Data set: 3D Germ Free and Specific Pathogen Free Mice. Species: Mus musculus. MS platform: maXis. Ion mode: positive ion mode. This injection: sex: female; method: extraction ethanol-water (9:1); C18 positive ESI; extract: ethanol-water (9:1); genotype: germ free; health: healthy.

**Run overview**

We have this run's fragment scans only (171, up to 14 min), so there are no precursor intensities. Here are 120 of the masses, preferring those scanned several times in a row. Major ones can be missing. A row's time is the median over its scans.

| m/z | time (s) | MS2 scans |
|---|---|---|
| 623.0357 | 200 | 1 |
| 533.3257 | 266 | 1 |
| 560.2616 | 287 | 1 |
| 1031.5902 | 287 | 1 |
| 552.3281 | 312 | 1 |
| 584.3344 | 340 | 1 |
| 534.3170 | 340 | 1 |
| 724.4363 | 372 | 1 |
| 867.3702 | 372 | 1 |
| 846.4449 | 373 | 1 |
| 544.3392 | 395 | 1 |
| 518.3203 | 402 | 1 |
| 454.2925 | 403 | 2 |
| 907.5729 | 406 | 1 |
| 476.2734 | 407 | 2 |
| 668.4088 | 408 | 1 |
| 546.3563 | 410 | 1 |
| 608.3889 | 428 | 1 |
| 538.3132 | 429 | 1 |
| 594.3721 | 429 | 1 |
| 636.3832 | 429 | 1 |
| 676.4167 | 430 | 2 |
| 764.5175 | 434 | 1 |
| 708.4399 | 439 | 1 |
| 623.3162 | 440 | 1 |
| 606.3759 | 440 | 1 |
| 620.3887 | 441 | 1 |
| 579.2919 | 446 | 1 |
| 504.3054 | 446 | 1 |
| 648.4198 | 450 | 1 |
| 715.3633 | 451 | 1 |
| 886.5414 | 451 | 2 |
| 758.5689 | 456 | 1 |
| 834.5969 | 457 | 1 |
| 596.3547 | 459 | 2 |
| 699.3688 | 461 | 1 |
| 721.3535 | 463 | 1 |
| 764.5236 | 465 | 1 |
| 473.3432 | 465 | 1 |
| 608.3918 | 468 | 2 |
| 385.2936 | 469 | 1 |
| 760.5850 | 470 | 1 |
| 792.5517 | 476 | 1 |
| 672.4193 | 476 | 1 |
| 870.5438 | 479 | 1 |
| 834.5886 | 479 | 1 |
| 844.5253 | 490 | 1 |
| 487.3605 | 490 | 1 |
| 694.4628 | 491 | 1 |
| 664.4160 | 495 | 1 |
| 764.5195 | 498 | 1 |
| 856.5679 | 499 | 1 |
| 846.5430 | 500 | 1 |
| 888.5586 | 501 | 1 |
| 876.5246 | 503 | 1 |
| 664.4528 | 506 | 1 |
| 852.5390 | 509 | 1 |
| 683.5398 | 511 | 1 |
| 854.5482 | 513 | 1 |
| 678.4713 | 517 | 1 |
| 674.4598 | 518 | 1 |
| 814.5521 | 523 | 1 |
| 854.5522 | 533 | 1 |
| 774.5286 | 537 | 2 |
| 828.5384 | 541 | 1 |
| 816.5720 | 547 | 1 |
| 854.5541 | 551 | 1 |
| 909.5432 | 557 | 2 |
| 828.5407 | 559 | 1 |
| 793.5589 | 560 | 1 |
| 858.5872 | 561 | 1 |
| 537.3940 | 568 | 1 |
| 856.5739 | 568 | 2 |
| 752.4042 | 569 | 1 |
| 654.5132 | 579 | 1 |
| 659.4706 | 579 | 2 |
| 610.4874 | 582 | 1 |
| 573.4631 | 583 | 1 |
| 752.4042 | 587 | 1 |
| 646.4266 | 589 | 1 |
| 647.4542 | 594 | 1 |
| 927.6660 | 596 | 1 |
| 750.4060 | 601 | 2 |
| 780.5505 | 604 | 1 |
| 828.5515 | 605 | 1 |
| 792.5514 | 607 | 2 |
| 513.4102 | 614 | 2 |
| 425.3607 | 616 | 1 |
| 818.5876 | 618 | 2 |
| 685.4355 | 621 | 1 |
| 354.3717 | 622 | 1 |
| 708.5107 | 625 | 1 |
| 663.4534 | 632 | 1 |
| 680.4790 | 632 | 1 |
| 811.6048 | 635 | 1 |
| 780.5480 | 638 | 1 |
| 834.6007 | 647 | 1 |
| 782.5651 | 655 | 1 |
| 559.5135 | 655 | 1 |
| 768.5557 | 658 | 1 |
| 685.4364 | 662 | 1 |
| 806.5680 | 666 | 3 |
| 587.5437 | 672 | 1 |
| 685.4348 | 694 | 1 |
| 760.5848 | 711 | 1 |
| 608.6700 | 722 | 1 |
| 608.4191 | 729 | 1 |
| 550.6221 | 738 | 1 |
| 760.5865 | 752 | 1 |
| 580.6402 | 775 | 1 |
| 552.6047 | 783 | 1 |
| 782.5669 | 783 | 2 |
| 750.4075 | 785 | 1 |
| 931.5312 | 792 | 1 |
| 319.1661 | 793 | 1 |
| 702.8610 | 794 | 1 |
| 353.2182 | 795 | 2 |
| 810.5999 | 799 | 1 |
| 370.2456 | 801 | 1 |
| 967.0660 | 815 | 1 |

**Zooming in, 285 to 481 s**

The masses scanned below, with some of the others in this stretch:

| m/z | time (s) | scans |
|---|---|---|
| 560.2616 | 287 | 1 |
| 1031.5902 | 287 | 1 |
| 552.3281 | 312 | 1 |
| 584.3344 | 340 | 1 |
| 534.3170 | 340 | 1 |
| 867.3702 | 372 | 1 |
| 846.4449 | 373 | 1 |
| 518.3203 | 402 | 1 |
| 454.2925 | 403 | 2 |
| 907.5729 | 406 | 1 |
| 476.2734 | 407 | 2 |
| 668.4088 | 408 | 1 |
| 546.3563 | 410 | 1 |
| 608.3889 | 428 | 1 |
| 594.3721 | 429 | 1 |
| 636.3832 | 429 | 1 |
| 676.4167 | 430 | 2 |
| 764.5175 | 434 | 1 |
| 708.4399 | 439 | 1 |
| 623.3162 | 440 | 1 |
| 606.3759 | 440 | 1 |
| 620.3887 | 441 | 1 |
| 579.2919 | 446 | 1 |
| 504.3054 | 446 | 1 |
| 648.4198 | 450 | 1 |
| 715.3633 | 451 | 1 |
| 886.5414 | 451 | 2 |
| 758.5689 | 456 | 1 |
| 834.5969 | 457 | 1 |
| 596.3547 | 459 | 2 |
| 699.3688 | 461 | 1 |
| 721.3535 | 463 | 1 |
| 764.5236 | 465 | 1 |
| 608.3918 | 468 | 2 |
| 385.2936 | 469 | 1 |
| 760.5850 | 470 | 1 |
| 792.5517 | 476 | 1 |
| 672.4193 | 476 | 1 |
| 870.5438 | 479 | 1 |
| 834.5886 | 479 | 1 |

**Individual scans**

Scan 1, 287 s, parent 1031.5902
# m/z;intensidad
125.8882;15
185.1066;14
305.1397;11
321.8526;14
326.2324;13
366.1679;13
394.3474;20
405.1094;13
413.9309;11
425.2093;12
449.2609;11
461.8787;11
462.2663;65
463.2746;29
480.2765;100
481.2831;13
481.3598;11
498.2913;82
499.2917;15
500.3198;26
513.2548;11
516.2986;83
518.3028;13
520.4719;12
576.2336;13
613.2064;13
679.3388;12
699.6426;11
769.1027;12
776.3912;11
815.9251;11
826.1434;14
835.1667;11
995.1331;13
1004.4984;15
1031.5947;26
Ion formula C52H91N2O14S2+; adduct and structure open. (p = 1.00). Likely class: Steroids and steroid derivatives.
Peaks: 185.1066: C12H13N2+; 326.2324: C18H32NO4+; 394.3474: C28H44N+; 413.9309: C9H6N2O13S2+•; 576.2336: C22H42NO14S+; 1031.5947: C52H91N2O14S2+ precursor

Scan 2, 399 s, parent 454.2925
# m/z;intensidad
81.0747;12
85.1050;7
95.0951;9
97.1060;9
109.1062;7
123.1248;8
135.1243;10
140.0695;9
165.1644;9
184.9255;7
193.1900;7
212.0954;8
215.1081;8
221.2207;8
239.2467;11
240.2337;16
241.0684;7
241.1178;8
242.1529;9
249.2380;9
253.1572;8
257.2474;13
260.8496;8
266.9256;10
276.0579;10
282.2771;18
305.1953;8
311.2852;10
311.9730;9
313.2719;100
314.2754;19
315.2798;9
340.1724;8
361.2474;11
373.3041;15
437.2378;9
Fragments are those of a lysophosphatidylethanolamine. Mass fits LPE 16:0, C21H44NO7P, as [M+H]+.
Peaks: 165.1644: C12H21+; 253.1572: C11H26O4P+; 257.2474: C16H33O2+; 313.2719: C19H37O3+

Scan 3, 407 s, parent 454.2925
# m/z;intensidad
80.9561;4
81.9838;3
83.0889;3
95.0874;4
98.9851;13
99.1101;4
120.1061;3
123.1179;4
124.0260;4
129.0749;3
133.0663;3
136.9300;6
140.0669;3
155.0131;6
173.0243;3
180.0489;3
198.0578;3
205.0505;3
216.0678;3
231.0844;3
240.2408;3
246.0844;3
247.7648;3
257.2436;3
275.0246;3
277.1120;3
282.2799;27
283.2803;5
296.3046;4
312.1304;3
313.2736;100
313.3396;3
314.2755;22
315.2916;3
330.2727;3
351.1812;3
LPE 16:0, C21H44NO7P, [M+H]+; lysophosphatidylethanolamine by its class-specific fragments.
Peaks: 98.9851: H4O4P+; 282.2799: C18H36NO+; 313.2736: C19H37O3+

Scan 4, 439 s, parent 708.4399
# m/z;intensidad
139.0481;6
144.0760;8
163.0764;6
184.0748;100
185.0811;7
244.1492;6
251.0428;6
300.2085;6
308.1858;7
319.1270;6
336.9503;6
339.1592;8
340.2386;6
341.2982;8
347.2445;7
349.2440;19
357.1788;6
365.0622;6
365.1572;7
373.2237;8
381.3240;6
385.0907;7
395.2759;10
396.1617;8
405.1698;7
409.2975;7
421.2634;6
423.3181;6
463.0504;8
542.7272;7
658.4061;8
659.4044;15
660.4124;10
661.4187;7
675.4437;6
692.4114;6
Low-mass fragments fit 144.0760 C5H10N3O2+. No formula scored well. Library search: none.

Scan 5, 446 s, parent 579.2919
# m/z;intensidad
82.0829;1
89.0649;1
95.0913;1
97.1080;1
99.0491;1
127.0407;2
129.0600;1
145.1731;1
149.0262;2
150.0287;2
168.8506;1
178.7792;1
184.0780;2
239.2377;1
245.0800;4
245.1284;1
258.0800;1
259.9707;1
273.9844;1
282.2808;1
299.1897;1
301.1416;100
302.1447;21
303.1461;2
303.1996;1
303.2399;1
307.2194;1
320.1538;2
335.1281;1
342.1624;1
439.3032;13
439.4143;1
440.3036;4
Tentative composition C32H44NaO8+. This scan alone may not settle the call. (p = 0.83).
Peaks: 245.0800: C14H13O4+

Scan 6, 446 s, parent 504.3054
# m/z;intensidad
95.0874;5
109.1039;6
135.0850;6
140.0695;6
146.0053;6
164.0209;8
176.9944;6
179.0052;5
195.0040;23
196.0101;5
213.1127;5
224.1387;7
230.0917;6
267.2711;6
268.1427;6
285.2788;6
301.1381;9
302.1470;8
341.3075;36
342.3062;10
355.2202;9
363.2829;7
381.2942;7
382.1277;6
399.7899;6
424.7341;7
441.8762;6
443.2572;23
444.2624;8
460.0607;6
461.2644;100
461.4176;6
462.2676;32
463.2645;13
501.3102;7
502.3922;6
Likely the lipid LPE 18:0 (C23H48NO7P, [M+Na]+). (p = 0.75).
Peaks: 213.1127: C11H17O4+; 230.0917: C8H18NNaO3P+; 285.2788: C18H37O2+; 461.2644: C21H43NaO7P+ loss of C2H5N

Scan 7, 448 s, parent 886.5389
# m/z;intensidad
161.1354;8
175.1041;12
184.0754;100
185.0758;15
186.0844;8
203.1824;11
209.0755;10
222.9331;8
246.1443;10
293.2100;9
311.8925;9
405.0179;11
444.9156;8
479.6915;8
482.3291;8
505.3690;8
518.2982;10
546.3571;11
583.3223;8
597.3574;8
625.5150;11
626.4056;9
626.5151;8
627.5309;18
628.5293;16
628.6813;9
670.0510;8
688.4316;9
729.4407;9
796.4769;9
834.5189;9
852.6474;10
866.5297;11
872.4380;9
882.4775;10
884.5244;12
Tentative composition C46H81NO13P+. This scan alone may not settle the call. (p = 0.80).
Peaks: 184.0754: C12H10NO+; 293.2100: C18H29O3+; 482.3291: C30H44NO4+; 518.2982: C25H44NO10+; 546.3571: C28H53NO7P+; 583.3223: C27H52O11P+; 597.3574: C32H54O8P+; 625.5150: C34H74O7P+; 626.4056: C30H61NO10P+; 627.5309: C41H71O4+; 628.5293: C40H70NO4+; 796.4769: C42H71NO11P+ loss of C4H10O2
Structure candidates for C46H80NO13P [M+H]+, most likely first: CCCCCC(O)C=CC1OC(O)CC(O)C1CC=CCCCC(=O)OC(COC(=O)CCCCCCCCc1oc(CCC)c(C)c1C)COP(=O)([O-])OCC[N+](C)(C)C 10%; CCCCCC(O)C=CC1OC(O)CC(O)C1CC=CCCCC(=O)OCC(COP(=O)([O-])OCC[N+](C)(C)C)OC(=O)CCCCCCCCc1oc(CCC)c(C)c1C 9%; CCCCCC(O)C=CC1C(O)CC(O)C1CC(=O)CCCCC(=O)OC(COC(=O)CCCCCCCCc1oc(CCC)c(C)c1C)COP(=O)([O-])OCC[N+](C)(C)C 4%; CCCCCC(O)C=CC1C(O)CC(O)C1CC(=O)CCCCC(=O)OCC(COP(=O)([O-])OCC[N+](C)(C)C)OC(=O)CCCCCCCCc1oc(CCC)c(C)c1C 4%; none of these 73%

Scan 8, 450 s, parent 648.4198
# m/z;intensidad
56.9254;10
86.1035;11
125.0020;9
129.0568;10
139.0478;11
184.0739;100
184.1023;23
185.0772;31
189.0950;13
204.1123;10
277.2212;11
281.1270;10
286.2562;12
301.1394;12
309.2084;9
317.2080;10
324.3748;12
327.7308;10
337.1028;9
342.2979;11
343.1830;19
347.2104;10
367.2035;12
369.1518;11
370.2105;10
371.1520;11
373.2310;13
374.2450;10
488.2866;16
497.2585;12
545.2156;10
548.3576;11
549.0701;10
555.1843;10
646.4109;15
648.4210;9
Tentative composition C33H63NO9P+. This scan alone may not settle the call.

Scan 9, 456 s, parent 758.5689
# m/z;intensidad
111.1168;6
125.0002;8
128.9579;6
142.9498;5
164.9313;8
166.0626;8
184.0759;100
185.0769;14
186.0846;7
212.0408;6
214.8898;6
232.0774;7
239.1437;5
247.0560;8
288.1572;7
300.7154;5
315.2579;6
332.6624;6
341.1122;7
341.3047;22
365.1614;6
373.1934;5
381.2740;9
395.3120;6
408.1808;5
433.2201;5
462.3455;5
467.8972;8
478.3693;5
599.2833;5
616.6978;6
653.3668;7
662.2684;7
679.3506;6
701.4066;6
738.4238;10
Ion C42H81NO8P+, likely [M+H]+ of C42H80NO8P; structure open. (p = 0.81). Likely class: Glycerophospholipids.
Peaks: 111.1168: C8H15+; 125.0002: C2H6O4P+; 166.0626: C5H13NO3P+; 184.0759: C12H10NO+; 239.1437: C17H19O+; 288.1572: C10H27NO6P+; 341.3047: C21H41O3+

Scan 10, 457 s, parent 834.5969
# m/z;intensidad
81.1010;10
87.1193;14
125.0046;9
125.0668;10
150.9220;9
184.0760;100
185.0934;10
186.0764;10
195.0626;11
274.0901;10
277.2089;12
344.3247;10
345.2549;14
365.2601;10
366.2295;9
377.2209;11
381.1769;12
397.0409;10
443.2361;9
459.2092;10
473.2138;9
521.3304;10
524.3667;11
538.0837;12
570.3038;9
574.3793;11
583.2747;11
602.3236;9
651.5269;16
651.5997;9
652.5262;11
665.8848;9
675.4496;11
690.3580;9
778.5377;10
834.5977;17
Tentative composition C48H85NO8P+. (p = 0.58). Likely class: Glycerophospholipids.
Peaks: 184.0760: C12H10NO+; 185.0934: C6H18O4P+; 186.0764: C8H12NO4+; 345.2549: C19H38O3P+; 366.2295: C20H32NO5+; 377.2209: C21H31NO5+•; 574.3793: C34H55O5P+•; 778.5377: C44H77NO8P+ loss of C4H8; 834.5977: C48H85NO8P+ precursor

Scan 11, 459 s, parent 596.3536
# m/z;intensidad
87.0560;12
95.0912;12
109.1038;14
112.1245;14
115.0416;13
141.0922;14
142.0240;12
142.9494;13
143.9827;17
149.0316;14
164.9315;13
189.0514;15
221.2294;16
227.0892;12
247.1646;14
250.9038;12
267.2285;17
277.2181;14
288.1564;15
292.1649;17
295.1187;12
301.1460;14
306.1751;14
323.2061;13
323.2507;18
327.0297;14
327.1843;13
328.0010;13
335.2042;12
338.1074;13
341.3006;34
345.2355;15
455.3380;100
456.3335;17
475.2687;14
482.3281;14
A weak lead: PE 23:1;O2, C28H54NO10P, [M+H]+. This scan alone may not settle the call. (p = 0.74).
Peaks: 115.0416: C8H5N+•; 189.0514: C4H14O6P+; 288.1564: C10H27NO6P+; 295.1187: C15H19O6+; 301.1460: C21H19NO+•; 323.2061: C15H31O7+; 327.1843: C20H25NO3+•; 455.3380: C26H47O6+; 456.3335: C25H46NO6+

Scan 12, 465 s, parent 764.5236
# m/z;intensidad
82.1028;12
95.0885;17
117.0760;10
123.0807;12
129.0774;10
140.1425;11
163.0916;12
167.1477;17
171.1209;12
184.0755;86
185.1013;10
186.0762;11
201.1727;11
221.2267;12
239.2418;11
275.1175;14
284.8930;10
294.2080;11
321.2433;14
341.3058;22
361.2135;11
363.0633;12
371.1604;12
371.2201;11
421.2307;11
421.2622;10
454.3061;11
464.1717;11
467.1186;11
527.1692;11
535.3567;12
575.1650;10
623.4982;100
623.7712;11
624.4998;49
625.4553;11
Tentative composition C43H75NO8P+.

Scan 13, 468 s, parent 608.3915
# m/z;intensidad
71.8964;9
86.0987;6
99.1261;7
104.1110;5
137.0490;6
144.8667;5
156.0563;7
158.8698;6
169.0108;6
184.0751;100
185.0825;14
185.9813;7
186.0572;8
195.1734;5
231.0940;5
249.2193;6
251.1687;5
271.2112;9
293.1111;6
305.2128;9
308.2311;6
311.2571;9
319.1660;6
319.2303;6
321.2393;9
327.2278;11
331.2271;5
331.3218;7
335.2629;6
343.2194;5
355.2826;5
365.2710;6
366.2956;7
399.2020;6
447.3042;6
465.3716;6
Tentative composition C30H59NO9P+. (p = 0.65). Likely class: Glycerophospholipids.
Peaks: 184.0751: C12H10NO+; 185.0825: C12H11NO+•; 195.1734: C13H23O+; 305.2128: C19H29O3+; 311.2571: C19H35O3+; 319.1660: C15H28O5P+; 327.2278: C15H36O5P+; 331.2271: C21H31O3+; 331.3218: C20H43O3+; 355.2826: C21H39O4+; 447.3042: C27H44O3P+; 465.3716: C25H54O5P+

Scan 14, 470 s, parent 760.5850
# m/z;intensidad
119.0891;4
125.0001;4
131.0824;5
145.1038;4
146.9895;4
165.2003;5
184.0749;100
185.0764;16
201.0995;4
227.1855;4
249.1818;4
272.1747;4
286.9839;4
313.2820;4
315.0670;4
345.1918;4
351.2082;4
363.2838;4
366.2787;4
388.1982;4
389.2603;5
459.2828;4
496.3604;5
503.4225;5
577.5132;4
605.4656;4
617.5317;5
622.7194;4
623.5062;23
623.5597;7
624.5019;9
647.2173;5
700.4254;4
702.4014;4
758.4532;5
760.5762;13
[M+H]+ of PC 34:1, C42H82NO8P (rule-based lipid annotation).
Peaks: 184.0749: C12H10NO+; 503.4225: C29H60O4P+; 623.5062: C41H67O4+; 623.5597: C39H75O5+; 760.5762: C42H83NO8P+ precursor

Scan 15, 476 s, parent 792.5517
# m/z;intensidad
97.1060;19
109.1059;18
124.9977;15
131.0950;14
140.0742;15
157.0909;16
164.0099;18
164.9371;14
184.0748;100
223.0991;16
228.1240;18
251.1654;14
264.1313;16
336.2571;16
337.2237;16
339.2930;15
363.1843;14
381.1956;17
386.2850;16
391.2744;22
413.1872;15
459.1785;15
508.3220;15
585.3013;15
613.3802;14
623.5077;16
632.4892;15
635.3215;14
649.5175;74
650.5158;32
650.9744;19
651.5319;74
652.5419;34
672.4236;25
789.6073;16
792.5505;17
Tentative composition C45H79NO8P+. (p = 0.84). Likely class: Glycerophospholipids.
Peaks: 164.0099: C4H7NO4P+; 184.0748: C12H10NO+; 223.0991: C15H13NO+•; 228.1240: C11H18NO4+; 251.1654: C15H23O3+; 339.2930: C24H37N+•; 363.1843: C23H25NO3+•; 386.2850: C28H36N+; 413.1872: C24H30O4P+; 623.5077: C44H65NO+•; 652.5419: C39H75NO4P+; 792.5505: C45H79NO8P+ precursor

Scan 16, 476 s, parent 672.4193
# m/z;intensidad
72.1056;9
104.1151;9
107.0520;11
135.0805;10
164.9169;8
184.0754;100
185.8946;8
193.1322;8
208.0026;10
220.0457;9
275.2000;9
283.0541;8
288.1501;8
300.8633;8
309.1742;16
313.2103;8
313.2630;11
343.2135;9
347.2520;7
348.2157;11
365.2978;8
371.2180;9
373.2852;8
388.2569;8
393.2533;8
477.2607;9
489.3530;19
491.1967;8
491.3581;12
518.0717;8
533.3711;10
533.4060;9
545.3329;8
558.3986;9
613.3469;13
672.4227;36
Tentative composition C33H64NNaO9P+. This scan alone may not settle the call. (p = 0.82).
Peaks: 135.0805: C9H11O+; 184.0754: C12H10NO+; 275.2000: C18H27O2+; 371.2180: C16H36O7P+; 388.2569: C18H40NNaO4P+; 393.2533: C21H39NaO3P+; 489.3530: C28H50NaO5+; 613.3469: C30H55NaO9P+ loss of C3H9N; 672.4227: C33H64NNaO9P+ precursor

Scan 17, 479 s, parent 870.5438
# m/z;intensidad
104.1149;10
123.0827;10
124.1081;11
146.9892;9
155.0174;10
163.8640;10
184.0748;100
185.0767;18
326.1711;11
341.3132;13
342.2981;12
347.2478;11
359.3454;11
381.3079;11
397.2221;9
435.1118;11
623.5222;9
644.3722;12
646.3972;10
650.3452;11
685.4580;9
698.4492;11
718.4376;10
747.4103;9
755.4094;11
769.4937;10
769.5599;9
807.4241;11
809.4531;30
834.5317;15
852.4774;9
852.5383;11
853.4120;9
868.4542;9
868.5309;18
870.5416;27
Ion C46H81NO12P+, likely [M+H]+ of C46H80NO12P; structure open. This scan alone may not settle the call. (p = 0.71).
Peaks: 184.0748: C12H10NO+; 326.1711: C13H29NO6P+; 342.2981: C20H40NO3+; 397.2221: C21H33O7+; 644.3722: C33H57O10P+•; 646.3972: C36H56NO9+; 650.3452: C31H55O12P+•; 755.4094: C39H64O12P+; 834.5317: C46H77NO10P+ loss of 2 H2O; 852.5383: C46H79NO11P+ loss of H2O; 870.5416: C46H81NO12P+ precursor
Structure candidates for C46H80NO12P [M+H]+, most likely first: CCC=CCC(C=CC1C2CC(OO2)C1CC=CCCCC(=O)OC(COC(=O)CCCCCCCC=CCCCCCCCC)COP(=O)([O-])OCC[N+](C)(C)C)OO 4%; CCC=CCC=CCC=CCCCCCCCC(=O)OCC(COP(=O)([O-])OCC[N+](C)(C)C)OC(=O)CCCC=CCC1C(O)CC(O)OC1C=CC(O)CCCCC 3%; none of these 93%

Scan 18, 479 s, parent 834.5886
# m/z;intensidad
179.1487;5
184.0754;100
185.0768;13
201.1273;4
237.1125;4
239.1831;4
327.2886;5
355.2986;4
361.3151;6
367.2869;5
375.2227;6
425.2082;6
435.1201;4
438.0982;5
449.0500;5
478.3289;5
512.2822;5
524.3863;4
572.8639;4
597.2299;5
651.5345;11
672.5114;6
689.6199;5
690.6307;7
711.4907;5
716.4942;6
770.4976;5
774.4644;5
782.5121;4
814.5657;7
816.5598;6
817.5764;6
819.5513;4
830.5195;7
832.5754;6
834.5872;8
Tentative composition C44H85NO11P+. This scan alone may not settle the call. (p = 0.71).
Peaks: 184.0754: C12H10NO+; 201.1273: C14H17O+; 237.1125: C13H17O4+; 327.2886: C20H39O3+; 355.2986: C25H39O+; 425.2082: C22H34O6P+; 478.3289: C24H49NO6P+; 524.3863: C30H55NO4P+; 672.5114: C41H71NO4P+; 834.5872: C44H85NO11P+ precursor

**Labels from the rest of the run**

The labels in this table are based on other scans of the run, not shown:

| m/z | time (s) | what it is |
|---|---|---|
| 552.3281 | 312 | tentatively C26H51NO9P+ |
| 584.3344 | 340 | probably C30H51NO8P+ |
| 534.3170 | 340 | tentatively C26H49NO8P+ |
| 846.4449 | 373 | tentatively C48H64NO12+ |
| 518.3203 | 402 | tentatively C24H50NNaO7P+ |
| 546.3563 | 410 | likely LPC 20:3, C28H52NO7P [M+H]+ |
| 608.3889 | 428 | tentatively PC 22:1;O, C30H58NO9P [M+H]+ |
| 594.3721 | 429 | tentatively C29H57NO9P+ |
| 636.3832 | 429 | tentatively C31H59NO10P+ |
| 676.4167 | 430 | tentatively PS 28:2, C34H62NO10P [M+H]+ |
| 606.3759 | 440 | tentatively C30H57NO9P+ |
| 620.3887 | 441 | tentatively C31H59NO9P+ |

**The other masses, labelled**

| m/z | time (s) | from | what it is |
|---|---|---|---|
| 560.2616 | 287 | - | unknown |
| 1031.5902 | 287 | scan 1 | C52H91N2O14S2+ |
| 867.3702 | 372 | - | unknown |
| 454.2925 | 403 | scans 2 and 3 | LPE 16:0, C21H44NO7P [M+H]+ |
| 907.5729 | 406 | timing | probably [2M+H]+ of the molecule that gives 454.2925 (LPE 16:0) |
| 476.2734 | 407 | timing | probably [M+Na]+ of the molecule that gives 454.2925 (LPE 16:0) |
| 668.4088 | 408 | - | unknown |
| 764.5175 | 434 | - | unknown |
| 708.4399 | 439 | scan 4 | unknown |
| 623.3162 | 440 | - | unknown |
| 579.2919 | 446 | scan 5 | tentatively C32H44NaO8+ |
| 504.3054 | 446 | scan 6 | likely LPE 18:0, C23H48NO7P [M+Na]+ |
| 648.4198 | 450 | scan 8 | tentatively C33H63NO9P+ |
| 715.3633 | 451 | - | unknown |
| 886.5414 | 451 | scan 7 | tentatively C46H81NO13P+ |
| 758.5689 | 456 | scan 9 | probably C42H80NO8P [M+H]+ |
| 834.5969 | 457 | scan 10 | tentatively C48H85NO8P+ |
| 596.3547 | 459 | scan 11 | tentatively PE 23:1;O2, C28H54NO10P [M+H]+ |
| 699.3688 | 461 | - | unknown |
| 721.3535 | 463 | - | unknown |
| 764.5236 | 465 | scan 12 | tentatively C43H75NO8P+ |
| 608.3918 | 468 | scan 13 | tentatively C30H59NO9P+ |
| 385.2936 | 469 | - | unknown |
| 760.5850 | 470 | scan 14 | PC 34:1, C42H82NO8P [M+H]+ |
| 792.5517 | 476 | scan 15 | tentatively C45H79NO8P+ |
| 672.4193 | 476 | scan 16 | tentatively C33H64NNaO9P+ |
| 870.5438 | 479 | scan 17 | probably C46H80NO12P [M+H]+ |
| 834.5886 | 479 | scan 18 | tentatively C44H85NO11P+ |

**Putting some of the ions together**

- At 403 s, 3 masses probably come from one molecule, LPE 16:0 (C21H44NO7P): 454.2925 [M+H]+, 476.2734 [M+Na]+ and 907.5729 [2M+H]+.